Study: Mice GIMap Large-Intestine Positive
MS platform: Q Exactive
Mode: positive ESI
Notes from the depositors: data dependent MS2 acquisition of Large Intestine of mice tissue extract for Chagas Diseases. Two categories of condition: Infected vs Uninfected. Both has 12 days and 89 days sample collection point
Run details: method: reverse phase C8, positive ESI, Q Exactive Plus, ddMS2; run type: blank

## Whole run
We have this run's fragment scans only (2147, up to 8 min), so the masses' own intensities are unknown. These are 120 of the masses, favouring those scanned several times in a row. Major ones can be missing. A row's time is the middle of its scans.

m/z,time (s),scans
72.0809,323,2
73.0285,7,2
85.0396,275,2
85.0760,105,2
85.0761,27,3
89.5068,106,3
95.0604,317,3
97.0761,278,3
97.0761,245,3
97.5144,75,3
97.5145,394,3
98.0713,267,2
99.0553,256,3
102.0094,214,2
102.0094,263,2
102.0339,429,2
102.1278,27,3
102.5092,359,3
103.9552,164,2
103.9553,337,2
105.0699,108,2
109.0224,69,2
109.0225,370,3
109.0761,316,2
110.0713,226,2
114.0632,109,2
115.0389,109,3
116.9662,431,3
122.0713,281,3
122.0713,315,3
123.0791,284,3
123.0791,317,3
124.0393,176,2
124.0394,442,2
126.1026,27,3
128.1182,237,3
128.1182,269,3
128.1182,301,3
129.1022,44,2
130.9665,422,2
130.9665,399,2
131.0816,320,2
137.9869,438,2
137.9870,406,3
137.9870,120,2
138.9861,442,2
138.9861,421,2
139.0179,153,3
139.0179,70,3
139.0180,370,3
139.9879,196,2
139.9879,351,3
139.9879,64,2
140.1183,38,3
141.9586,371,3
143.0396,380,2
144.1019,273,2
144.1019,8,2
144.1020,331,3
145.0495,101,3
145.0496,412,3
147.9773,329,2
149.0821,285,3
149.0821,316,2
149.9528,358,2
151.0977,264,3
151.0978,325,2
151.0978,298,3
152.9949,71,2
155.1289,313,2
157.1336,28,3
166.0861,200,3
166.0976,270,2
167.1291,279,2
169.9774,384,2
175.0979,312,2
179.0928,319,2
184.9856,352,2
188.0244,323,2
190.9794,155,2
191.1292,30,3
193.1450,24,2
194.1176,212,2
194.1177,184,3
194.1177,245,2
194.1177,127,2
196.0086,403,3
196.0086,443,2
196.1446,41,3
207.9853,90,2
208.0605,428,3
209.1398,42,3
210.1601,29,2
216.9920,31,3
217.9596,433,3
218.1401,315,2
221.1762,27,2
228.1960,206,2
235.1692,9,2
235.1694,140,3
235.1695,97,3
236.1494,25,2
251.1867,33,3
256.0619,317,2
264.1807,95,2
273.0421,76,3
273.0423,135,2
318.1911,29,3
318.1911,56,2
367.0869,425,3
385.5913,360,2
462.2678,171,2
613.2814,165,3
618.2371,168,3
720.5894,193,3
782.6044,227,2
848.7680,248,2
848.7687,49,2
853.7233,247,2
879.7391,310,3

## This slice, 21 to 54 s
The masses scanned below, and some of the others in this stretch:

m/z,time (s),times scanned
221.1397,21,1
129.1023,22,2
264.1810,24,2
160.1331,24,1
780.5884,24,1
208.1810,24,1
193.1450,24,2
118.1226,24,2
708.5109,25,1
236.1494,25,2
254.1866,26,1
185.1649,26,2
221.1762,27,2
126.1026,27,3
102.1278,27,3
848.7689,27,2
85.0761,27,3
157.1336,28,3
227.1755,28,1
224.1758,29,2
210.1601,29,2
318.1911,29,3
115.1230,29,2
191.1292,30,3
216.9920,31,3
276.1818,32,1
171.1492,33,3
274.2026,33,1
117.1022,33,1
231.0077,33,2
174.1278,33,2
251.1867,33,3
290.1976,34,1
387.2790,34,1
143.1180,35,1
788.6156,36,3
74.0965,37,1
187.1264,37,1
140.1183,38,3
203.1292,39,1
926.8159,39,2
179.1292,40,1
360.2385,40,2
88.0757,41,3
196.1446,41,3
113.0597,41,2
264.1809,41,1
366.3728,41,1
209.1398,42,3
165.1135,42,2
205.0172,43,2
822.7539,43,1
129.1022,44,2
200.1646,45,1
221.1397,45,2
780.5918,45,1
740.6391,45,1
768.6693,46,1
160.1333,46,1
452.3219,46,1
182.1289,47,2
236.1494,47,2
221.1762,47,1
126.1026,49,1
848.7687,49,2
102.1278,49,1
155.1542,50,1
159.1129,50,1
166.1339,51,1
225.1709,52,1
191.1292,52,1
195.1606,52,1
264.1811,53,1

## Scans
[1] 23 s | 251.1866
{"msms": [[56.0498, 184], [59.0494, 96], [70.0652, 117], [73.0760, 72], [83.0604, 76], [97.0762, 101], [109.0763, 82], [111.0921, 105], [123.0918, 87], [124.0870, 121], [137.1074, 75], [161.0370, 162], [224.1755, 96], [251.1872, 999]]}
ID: Composition C13H23N4O+; not identified further. This ion alone may not settle the call. Estimated probability 0.95.
Peak assignments:
  251.1872: precursor
  224.1755: C12H22N3O+ loss of HCN
  137.1074: C8H13N2+
  124.0870: C6H10N3+
  123.0918: C7H11N2+
  111.0921: C6H11N2+
  109.0763: C6H9N2+
  97.0762: C5H9N2+
  83.0604: C4H7N2+
  73.0760: C3H9N2+
  70.0652: C4H8N+
  59.0494: C3H7O+
  56.0498: C3H6N+

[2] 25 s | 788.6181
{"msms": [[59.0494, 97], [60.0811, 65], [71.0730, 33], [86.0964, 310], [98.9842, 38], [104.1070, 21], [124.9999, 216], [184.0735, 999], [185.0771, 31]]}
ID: Lipid: PC 36:1 (C44H86NO8P, [M+H]+). Sum composition; the individual chains are not resolved.
Peak assignments:
  184.0735: C5H15NO4P+
  124.9999: C2H6O4P+
  86.0964: C5H12N+
  60.0811: C3H10N+
  59.0494: C3H7O+

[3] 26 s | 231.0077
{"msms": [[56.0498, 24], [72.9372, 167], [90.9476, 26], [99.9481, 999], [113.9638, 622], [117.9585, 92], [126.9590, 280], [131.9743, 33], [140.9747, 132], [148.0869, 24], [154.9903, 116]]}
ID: Likely inorganic or metal-containing ion. Estimated probability 0.80.

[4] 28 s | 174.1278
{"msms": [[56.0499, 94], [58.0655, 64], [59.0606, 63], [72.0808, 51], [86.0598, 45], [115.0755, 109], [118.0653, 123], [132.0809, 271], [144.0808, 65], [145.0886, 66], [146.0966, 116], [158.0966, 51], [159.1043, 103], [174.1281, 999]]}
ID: Likely formula C12H15N ([M+H]+, ion C12H16N+). Estimated probability 0.79.
Peak assignments:
  174.1281: precursor
  159.1043: C11H13N+•
  158.0966: C11H12N+ loss of CH4
  146.0966: C10H12N+ loss of C2H4
  145.0886: C10H11N+•
  144.0808: C10H10N+ loss of C2H6
  132.0809: C9H10N+ loss of C3H6
  118.0653: C8H8N+ loss of C4H8
  72.0808: C4H10N+
  58.0655: C3H8N+
  56.0499: C3H6N+
Ranked candidates for C12H15N [M+H]+:
  2,2,4-Trimethyl-1,2-dihydroquinoline, CC1=CC(C)(C)Nc2ccccc21: 26%
  Argimycin PVI, CC=CC=C1C=CC2=NCCCC12: 13%
  CC1Cc2cccc3c2N1C(C)C3: 4%
  none of these: 57%

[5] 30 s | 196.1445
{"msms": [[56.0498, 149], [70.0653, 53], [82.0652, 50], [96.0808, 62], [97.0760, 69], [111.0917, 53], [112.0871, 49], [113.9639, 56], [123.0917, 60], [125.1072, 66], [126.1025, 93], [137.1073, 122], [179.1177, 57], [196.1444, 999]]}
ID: Likely formula C10H17N3O ([M+H]+, ion C10H18N3O+). Estimated probability 0.73.
Peak assignments:
  196.1444: precursor
  179.1177: C10H15N2O+ loss of NH3
  137.1073: C8H13N2+ loss of C2H5NO
  126.1025: C6H12N3+ loss of C4H6O
  125.1072: C7H13N2+ loss of C3H5NO
  123.0917: C7H11N2+ loss of C3H7NO
  112.0871: C5H10N3+ loss of C5H8O
  111.0917: C6H11N2+ loss of C4H7NO
  97.0760: C5H9N2+ loss of C5H9NO
  96.0808: C6H10N+
  82.0652: C5H8N+
  70.0653: C4H8N+
  56.0498: C3H6N+

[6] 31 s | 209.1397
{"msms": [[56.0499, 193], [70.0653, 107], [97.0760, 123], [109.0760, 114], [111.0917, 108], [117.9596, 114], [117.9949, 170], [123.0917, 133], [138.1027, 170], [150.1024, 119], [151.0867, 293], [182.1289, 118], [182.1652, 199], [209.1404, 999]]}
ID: Tentative composition C10H17N4O+. This ion alone may not settle the call. Estimated probability 0.90.
Peak assignments:
  209.1404: precursor
  182.1289: C9H16N3O+ loss of HCN
  151.0867: C8H11N2O+ loss of C2H6N2
  150.1024: C8H12N3+ loss of C2H5NO
  138.1027: C7H12N3+ loss of C3H5NO
  123.0917: C7H11N2+ loss of C3H6N2O
  111.0917: C6H11N2+ loss of C4H6N2O
  109.0760: C6H9N2+
  97.0760: C5H9N2+
  70.0653: C4H8N+
  56.0499: C3H6N+

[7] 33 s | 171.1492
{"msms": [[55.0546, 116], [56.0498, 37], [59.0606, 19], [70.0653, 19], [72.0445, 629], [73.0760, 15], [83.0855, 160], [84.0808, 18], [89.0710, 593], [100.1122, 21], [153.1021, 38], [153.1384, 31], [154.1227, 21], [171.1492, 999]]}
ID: Likely formula C9H18N2O ([M+H]+, ion C9H19N2O+). Estimated probability 0.89.
Peak assignments:
  171.1492: precursor
  153.1384: C9H17N2+ loss of H2O
  89.0710: C3H9N2O+ loss of C6H10
  83.0855: C6H11+ loss of C3H8N2O
  72.0445: C3H6NO+ loss of C6H13N
  56.0498: C3H6N+
  55.0546: C4H7+
Ranked candidates for C9H18N2O [M+H]+:
  3-Cyclohexyl-1,1-dimethylurea, CN(C)C(=O)NC1CCCCC1: 28%
  none of these: 72%

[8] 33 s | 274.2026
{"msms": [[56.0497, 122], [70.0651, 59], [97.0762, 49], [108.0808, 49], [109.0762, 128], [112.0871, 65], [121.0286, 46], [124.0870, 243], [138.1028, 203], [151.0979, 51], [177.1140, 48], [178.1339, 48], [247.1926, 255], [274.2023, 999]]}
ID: Mass differences fit HCN to 247.1926. Formula candidates: C15H24N5+ 0.63. Top candidate: [M+H]+ of C15H23N5. If C15H24N5+: fragment formulas: 247.1926 C14H23N4+, 178.1339 C10H16N3+, 151.0979 C7H11N4+, 138.1028 C7H12N3+, 124.0870 C6H10N3+, 112.0871 C5H10N3+, 109.0762 C6H9N2+, 108.0808 C7H10N+, 97.0762 C5H9N2+, 70.0651 C4H8N+, 56.0497 C3H6N+. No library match.

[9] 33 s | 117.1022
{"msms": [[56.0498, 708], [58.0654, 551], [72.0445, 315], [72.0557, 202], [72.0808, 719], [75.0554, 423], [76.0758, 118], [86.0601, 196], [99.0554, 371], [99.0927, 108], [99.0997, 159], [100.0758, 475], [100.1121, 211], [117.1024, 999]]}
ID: Likely formula C5H12N2O ([M+H]+, ion C5H13N2O+). Estimated probability 0.82.
Peak assignments:
  117.1024: precursor
  100.0758: C5H10NO+ loss of NH3
  99.0927: C5H11N2+ loss of H2O
  86.0601: C4H8NO+ loss of CH5N
  76.0758: C3H10NO+ loss of C2H3N
  75.0554: C2H7N2O+ loss of C3H6
  72.0808: C4H10N+ loss of CH3NO
  72.0445: C3H6NO+ loss of C2H7N
  58.0654: C3H8N+ loss of C2H5NO
  56.0498: C3H6N+ loss of C2H7NO
Ranked candidates for C5H12N2O [M+H]+:
  N'-propylacetohydrazide, CCCNNC(C)=O: 9%
  N-monoacetylalkane-alpha,omega-diamine, CC(=O)NCCCN: 5%
  none of these: 86%

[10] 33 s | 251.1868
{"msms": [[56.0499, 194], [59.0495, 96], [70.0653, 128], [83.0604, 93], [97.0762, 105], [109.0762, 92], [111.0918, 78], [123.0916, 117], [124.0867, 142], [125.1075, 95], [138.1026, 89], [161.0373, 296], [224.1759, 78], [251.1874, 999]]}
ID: Composition C13H23N4O+; not identified further. This ion alone may not settle the call. Estimated probability 0.95.
Peak assignments:
  251.1874: precursor
  224.1759: C12H22N3O+ loss of HCN
  138.1026: C7H12N3+
  125.1075: C7H13N2+
  124.0867: C6H10N3+
  123.0916: C7H11N2+
  111.0918: C6H11N2+
  109.0762: C6H9N2+
  97.0762: C5H9N2+
  83.0604: C4H7N2+
  70.0653: C4H8N+
  59.0495: C3H7O+
  56.0499: C3H6N+

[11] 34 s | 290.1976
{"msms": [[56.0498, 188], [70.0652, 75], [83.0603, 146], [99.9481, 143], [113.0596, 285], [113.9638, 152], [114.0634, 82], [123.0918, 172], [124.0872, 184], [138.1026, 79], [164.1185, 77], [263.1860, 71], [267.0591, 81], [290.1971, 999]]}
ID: Mass differences fit HCN to 263.1860. Fragments with one fitting formula: 164.1185 C9H14N3+, 138.1026 C7H12N3+, 124.0872 C6H10N3+, 123.0918 C7H11N2+, 113.0596 C6H9O2+, 83.0603 C4H7N2+, 70.0652 C4H8N+, 56.0498 C3H6N+. No formula scored well. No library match.

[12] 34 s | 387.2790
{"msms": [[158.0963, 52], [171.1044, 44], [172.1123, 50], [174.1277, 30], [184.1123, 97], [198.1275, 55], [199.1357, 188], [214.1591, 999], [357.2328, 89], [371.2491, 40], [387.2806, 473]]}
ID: Tentatively CC1=CC(C)(C)Nc2ccc(C(C)(C)c3ccc4c(c3)C(C)=CC(C)(C)N4)cc21 or a related isomer (C27H34N2, [M+H]+). Estimated probability 0.52.
Peak assignments:
  387.2806: precursor
  371.2491: C26H31N2+ loss of CH4
  357.2328: C25H29N2+ loss of C2H6
  214.1591: C15H20N+
  199.1357: C14H17N+•
  198.1275: C14H16N+
  184.1123: C13H14N+
  172.1123: C12H14N+
  158.0963: C11H12N+
Ranked candidates for C27H34N2 [M+H]+:
  CC1=CC(C)(C)Nc2ccc(C(C)(C)c3ccc4c(c3)C(C)=CC(C)(C)N4)cc21: 36%
  CC1=CC(C)(C)Nc2cc(C(C)(C)c3ccc4c(c3)NC(C)(C)C=C4C)ccc21: 7%
  none of these: 57%

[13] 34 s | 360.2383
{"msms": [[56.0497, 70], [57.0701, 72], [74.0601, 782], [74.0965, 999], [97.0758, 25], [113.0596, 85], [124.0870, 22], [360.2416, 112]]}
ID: Formula candidates: C18H34NO6+ 0.88. If C18H34NO6+: fragments: 113.0596 C6H9O2+, 74.0965 C4H12N+, 74.0601 C3H8NO+, 57.0701 C4H9+, 56.0497 C3H6N+. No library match.

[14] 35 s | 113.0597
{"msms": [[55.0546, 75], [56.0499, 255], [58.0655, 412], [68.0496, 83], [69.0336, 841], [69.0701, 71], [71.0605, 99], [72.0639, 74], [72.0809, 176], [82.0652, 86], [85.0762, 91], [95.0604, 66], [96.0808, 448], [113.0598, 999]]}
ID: Composition C6H9O2+; not identified further.

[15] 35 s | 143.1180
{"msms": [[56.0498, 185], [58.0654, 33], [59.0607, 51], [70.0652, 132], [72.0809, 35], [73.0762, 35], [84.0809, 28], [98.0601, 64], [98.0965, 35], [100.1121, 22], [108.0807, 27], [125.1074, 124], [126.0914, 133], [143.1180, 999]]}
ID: Likely formula C7H14N2O ([M+H]+, ion C7H15N2O+). Estimated probability 0.82.
Peak assignments:
  143.1180: precursor
  126.0914: C7H12NO+ loss of NH3
  125.1074: C7H13N2+ loss of H2O
  108.0807: C7H10N+ loss of H2O + NH3
  100.1121: C6H14N+ loss of HNCO
  98.0965: C6H12N+ loss of CH3NO
  98.0601: C5H8NO+ loss of C2H7N
  84.0809: C5H10N+ loss of C2H5NO
  73.0762: C3H9N2+ loss of C4H6O
  72.0809: C4H10N+ loss of C3H5NO
  70.0652: C4H8N+ loss of C3H7NO
  59.0607: C2H7N2+ loss of C5H8O
  58.0654: C3H8N+ loss of C4H7NO
  56.0498: C3H6N+ loss of C4H9NO

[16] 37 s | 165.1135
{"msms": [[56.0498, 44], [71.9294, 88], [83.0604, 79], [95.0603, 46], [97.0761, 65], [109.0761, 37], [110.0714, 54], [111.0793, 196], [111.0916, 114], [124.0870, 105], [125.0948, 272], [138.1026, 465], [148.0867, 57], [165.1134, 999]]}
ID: Composition C8H13N4+; not identified further. Estimated probability 1.00.
Peak assignments:
  165.1134: precursor
  148.0867: C8H10N3+ loss of NH3
  138.1026: C7H12N3+ loss of HCN
  124.0870: C6H10N3+ loss of C2H3N
  111.0916: C6H11N2+ loss of C2H2N2
  110.0714: C5H8N3+ loss of C3H5N
  109.0761: C6H9N2+ loss of C2H4N2
  97.0761: C5H9N2+ loss of C3H4N2
  95.0603: C5H7N2+ loss of C3H6N2
  83.0604: C4H7N2+ loss of C4H6N2
  56.0498: C3H6N+

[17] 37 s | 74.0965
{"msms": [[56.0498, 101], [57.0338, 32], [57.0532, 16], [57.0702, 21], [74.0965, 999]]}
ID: Tentative composition C4H12N+. Possibly formed in the source.

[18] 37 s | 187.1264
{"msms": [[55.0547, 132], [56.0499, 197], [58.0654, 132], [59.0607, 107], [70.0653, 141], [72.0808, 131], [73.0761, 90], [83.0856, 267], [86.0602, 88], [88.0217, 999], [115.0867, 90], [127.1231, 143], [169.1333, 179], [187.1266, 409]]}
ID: Tentative composition C9H19N2S+. This spectrum alone may not be enough to confirm it. Estimated probability 0.67.
Peak assignments:
  187.1266: precursor
  127.1231: C7H15N2+ loss of C2H4S
  88.0217: C3H6NS+ loss of C6H13N
  83.0856: C6H11+
  73.0761: C3H9N2+
  72.0808: C4H10N+
  70.0653: C4H8N+
  59.0607: C2H7N2+
  58.0654: C3H8N+
  56.0499: C3H6N+
  55.0547: C4H7+
Ranked candidates for C9H18N2S [M+H]+:
  3-cyclohexyl-1,1-dimethylthiourea, CN(C)C(=S)NC1CCCCC1: 39%
  none of these: 61%

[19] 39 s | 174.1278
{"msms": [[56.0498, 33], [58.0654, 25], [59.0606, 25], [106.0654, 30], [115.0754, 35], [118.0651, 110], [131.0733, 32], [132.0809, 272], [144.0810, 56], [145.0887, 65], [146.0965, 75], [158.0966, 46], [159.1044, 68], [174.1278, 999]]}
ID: Likely 2,2,4-Trimethyl-1,2-dihydroquinoline, CC1=CC(C)(C)Nc2ccccc21 or a close isomer (C12H15N, [M+H]+). Estimated probability 0.70.
Peak assignments:
  174.1278: precursor
  159.1044: C11H13N+•
  158.0966: C11H12N+ loss of CH4
  146.0965: C10H12N+ loss of C2H4
  145.0887: C10H11N+•
  144.0810: C10H10N+ loss of C2H6
  132.0809: C9H10N+ loss of C3H6
  131.0733: C9H9N+•
  118.0651: C8H8N+ loss of C4H8
  106.0654: C7H8N+ loss of C5H8
  58.0654: C3H8N+
  56.0498: C3H6N+
Ranked candidates for C12H15N [M+H]+:
  2,2,4-Trimethyl-1,2-dihydroquinoline, CC1=CC(C)(C)Nc2ccccc21: 42%
  none of these: 58%

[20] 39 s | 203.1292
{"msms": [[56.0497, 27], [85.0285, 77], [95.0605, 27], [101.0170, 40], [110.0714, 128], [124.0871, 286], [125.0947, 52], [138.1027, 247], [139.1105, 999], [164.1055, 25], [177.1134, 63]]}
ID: Tentative composition C11H15N4+. Estimated probability 0.84.
Peak assignments:
  138.1027: C7H12N3+ loss of C4H3N
  124.0871: C6H10N3+ loss of C5H5N
  110.0714: C5H8N3+ loss of C6H7N

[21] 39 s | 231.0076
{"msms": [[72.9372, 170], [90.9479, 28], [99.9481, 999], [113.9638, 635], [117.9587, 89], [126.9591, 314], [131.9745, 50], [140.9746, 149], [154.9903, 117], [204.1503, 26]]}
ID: Likely inorganic or metal-containing ion. Estimated probability 0.80.

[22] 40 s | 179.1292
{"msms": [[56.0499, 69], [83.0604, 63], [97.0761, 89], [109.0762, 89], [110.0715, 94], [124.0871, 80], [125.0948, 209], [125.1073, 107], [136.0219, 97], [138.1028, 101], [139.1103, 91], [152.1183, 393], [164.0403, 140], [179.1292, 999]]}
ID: Tentative composition C9H15N4+. Estimated probability 0.56.
Peak assignments:
  179.1292: precursor
  152.1183: C8H14N3+ loss of HCN
  138.1028: C7H12N3+ loss of C2H3N
  125.1073: C7H13N2+ loss of C2H2N2
  124.0871: C6H10N3+ loss of C3H5N
  110.0715: C5H8N3+ loss of C4H7N
  109.0762: C6H9N2+ loss of C3H6N2
  97.0761: C5H9N2+ loss of C4H6N2
  83.0604: C4H7N2+ loss of C5H8N2
  56.0499: C3H6N+
Ranked candidates for C9H14N4 [M+H]+:
  2-[4-(cyanomethyl)-3-methylpiperazin-1-yl]acetonitrile, CC1CN(CC#N)CCN1CC#N: 14%
  none of these: 86%

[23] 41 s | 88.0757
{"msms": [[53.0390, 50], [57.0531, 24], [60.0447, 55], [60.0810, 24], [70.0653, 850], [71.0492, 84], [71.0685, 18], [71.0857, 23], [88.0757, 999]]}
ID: Composition C4H10NO+; not identified further. Estimated probability 1.00.
Peak assignments:
  88.0757: precursor
  71.0492: C4H7O+ loss of NH3
  70.0653: C4H8N+ loss of H2O
  60.0447: C2H6NO+ loss of C2H4
  53.0390: C4H5+ loss of H2O + NH3

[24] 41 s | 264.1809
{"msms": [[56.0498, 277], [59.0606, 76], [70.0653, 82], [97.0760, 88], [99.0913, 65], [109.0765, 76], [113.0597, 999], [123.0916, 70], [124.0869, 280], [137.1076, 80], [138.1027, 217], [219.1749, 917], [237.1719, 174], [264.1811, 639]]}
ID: Fragments with one fitting formula: 138.1027 C7H12N3+, 137.1076 C8H13N2+, 124.0869 C6H10N3+, 123.0916 C7H11N2+, 109.0765 C6H9N2+, 99.0913 C5H11N2+, 97.0760 C5H9N2+, 70.0653 C4H8N+, 59.0606 C2H7N2+, 56.0498 C3H6N+. No formula scored well. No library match.

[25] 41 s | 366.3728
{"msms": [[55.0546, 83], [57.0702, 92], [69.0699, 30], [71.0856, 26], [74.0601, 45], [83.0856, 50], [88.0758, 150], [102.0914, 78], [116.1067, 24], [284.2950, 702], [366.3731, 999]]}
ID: Tentatively N-cyclohexyloctadecanamide, CCCCCCCCCCCCCCCCCC(=O)NC1CCCCC1 or a related isomer (C24H47NO, [M+H]+). Estimated probability 0.52.
Peak assignments:
  366.3731: precursor
  284.2950: C18H38NO+ loss of C6H10
  102.0914: C5H12NO+
  88.0758: C4H10NO+
  83.0856: C6H11+
  74.0601: C3H8NO+
  69.0699: C5H9+
  57.0702: C4H9+
  55.0546: C4H7+
Ranked candidates for C24H47NO [M+H]+:
  N-cyclohexyloctadecanamide, CCCCCCCCCCCCCCCCCC(=O)NC1CCCCC1: 41%
  none of these: 59%

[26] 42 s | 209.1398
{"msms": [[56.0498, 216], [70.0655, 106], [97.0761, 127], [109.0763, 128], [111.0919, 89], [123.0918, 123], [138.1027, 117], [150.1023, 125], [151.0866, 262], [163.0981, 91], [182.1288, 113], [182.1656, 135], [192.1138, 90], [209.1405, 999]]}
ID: Tentative composition C10H17N4O+. This ion alone may not settle the call. Estimated probability 0.90.
Peak assignments:
  209.1405: precursor
  192.1138: C10H14N3O+ loss of NH3
  182.1288: C9H16N3O+ loss of HCN
  163.0981: C8H11N4+ loss of C2H6O
  151.0866: C8H11N2O+ loss of C2H6N2
  150.1023: C8H12N3+ loss of C2H5NO
  138.1027: C7H12N3+ loss of C3H5NO
  123.0918: C7H11N2+ loss of C3H6N2O
  111.0919: C6H11N2+ loss of C4H6N2O
  109.0763: C6H9N2+
  97.0761: C5H9N2+
  70.0655: C4H8N+
  56.0498: C3H6N+

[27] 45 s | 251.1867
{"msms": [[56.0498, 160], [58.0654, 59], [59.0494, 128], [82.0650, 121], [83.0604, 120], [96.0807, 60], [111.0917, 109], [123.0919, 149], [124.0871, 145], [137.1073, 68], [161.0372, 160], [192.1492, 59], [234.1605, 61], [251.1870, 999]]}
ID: Mass differences fit NH3 to 234.1605. Fragments with one fitting formula: 137.1073 C8H13N2+, 124.0871 C6H10N3+, 123.0919 C7H11N2+, 111.0917 C6H11N2+, 96.0807 C6H10N+, 83.0604 C4H7N2+, 82.0650 C5H8N+, 59.0494 C3H7O+, 58.0654 C3H8N+, 56.0498 C3H6N+. No formula scored well. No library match.

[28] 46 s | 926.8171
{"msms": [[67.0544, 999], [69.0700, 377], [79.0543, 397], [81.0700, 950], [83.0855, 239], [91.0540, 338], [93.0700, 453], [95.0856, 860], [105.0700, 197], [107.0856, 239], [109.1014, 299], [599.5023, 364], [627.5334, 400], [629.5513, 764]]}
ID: triacylglycerol; TG 56:5; C59H104O6; [M+NH4]+. Sum composition; the individual chains are not resolved.
Peak assignments:
  629.5513: C41H73O4+
  627.5334: C41H71O4+
  599.5023: C39H67O4+
  109.1014: C8H13+
  107.0856: C8H11+
  105.0700: C8H9+
  95.0856: C7H11+
  93.0700: C7H9+
  91.0540: C7H7+
  83.0855: C6H11+
  81.0700: C6H9+
  79.0543: C6H7+
  69.0700: C5H9+
  67.0544: C5H7+

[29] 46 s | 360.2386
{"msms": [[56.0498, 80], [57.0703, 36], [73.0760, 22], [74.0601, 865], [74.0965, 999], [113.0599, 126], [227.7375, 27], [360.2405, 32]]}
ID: Formula candidates: C18H34NO6+ 0.87. If C18H34NO6+: fragments: 113.0599 C6H9O2+, 74.0965 C4H12N+, 74.0601 C3H8NO+, 56.0498 C3H6N+. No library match.

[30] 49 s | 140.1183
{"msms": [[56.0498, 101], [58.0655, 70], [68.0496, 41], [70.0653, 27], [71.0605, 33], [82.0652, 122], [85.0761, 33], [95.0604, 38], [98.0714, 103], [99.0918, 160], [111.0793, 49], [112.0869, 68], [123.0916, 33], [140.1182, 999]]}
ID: Composition C7H14N3+; not identified further. Estimated probability 1.00.
Peak assignments:
  140.1182: precursor
  123.0916: C7H11N2+ loss of NH3
  112.0869: C5H10N3+ loss of C2H4
  99.0918: C5H11N2+ loss of C2H3N
  98.0714: C4H8N3+ loss of C3H6
  95.0604: C5H7N2+ loss of C2H7N
  85.0761: C4H9N2+ loss of C3H5N
  82.0652: C5H8N+ loss of C2H6N2
  71.0605: C3H7N2+ loss of C4H7N
  70.0653: C4H8N+ loss of C3H6N2
  68.0496: C4H6N+ loss of C3H8N2
  58.0655: C3H8N+ loss of C4H6N2
  56.0498: C3H6N+ loss of C4H8N2

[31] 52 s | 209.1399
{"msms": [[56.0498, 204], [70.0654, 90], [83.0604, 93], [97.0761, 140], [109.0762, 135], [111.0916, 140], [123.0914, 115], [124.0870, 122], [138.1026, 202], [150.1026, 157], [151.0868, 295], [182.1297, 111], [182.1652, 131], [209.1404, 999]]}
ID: Tentative composition C10H17N4O+. This ion alone may not settle the call. Estimated probability 0.89.
Peak assignments:
  209.1404: precursor
  182.1297: C9H16N3O+ loss of HCN
  151.0868: C8H11N2O+ loss of C2H6N2
  150.1026: C8H12N3+ loss of C2H5NO
  138.1026: C7H12N3+ loss of C3H5NO
  124.0870: C6H10N3+ loss of C4H7NO
  123.0914: C7H11N2+ loss of C3H6N2O
  111.0916: C6H11N2+ loss of C4H6N2O
  109.0762: C6H9N2+
  97.0761: C5H9N2+
  83.0604: C4H7N2+
  70.0654: C4H8N+
  56.0498: C3H6N+

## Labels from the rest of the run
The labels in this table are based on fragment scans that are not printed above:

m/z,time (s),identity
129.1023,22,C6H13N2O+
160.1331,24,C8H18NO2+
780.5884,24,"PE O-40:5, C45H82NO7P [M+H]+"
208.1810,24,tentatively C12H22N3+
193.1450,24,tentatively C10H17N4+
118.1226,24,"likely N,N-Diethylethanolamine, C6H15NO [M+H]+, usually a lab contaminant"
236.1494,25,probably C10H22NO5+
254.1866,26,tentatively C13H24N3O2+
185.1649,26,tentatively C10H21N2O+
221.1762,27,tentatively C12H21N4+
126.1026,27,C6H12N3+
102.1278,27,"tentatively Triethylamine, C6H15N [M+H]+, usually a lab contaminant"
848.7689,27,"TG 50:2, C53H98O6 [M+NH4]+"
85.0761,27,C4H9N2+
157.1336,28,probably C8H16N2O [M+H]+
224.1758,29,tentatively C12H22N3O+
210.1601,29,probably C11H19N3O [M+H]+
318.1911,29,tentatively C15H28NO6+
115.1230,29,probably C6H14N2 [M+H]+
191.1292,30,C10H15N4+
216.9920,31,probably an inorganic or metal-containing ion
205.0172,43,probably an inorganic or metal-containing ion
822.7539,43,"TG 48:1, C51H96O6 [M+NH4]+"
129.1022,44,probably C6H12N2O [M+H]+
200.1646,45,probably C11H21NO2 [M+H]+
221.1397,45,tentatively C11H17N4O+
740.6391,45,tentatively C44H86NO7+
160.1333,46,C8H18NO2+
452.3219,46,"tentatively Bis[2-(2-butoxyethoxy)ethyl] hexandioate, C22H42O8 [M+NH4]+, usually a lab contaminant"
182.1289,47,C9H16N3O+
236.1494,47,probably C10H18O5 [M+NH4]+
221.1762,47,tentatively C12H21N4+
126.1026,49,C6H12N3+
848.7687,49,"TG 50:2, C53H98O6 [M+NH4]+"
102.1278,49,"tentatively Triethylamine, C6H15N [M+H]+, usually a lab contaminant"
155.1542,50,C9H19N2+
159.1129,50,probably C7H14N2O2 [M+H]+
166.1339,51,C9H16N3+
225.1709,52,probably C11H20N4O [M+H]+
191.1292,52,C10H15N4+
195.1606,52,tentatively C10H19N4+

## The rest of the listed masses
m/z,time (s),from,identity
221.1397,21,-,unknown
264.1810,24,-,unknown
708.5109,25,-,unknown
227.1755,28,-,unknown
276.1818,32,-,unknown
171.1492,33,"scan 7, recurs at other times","probably C9H18N2O [M+H]+ (perhaps background, or a peak's tail)"
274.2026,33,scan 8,unknown
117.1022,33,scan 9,probably C5H12N2O [M+H]+
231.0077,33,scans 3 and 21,probably an inorganic or metal-containing ion
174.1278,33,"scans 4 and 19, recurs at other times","likely 2,2,4-Trimethyl-1,2-dihydroquinoline or an isomer, C12H15N [M+H]+, usually a lab contaminant (perhaps background, or a peak's tail)"
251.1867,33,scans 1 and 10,probably C13H23N4O+
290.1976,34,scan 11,unknown
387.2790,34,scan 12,"tentatively CC1=CC(C)(C)Nc2ccc(C(C)(C)c3ccc4c(c3)C(C)=CC(C)(C)N4)cc21 or an isomer, C27H34N2 [M+H]+, usually a lab contaminant"
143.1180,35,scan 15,probably C7H14N2O [M+H]+
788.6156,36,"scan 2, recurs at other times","PC 36:1, C44H86NO8P [M+H]+ (perhaps background, or a peak's tail)"
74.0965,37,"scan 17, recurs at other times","tentatively C4H12N+ (perhaps background, or a peak's tail)"
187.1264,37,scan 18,tentatively C9H19N2S+
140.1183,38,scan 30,C7H14N3+
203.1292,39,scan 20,tentatively C11H15N4+
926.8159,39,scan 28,"TG 56:5, C59H104O6 [M+NH4]+"
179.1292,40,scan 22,tentatively C9H15N4+
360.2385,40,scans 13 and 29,unknown
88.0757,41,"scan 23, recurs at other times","C4H10NO+ (perhaps background, or a peak's tail)"
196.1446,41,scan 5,probably C10H17N3O [M+H]+
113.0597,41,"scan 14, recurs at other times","probably C6H9O2+ (perhaps background, or a peak's tail)"
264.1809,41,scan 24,unknown
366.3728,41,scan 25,"tentatively N-cyclohexyloctadecanamide or an isomer, C24H47NO [M+H]+, usually a lab contaminant"
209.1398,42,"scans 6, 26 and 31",tentatively C10H17N4O+
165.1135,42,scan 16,C8H13N4+
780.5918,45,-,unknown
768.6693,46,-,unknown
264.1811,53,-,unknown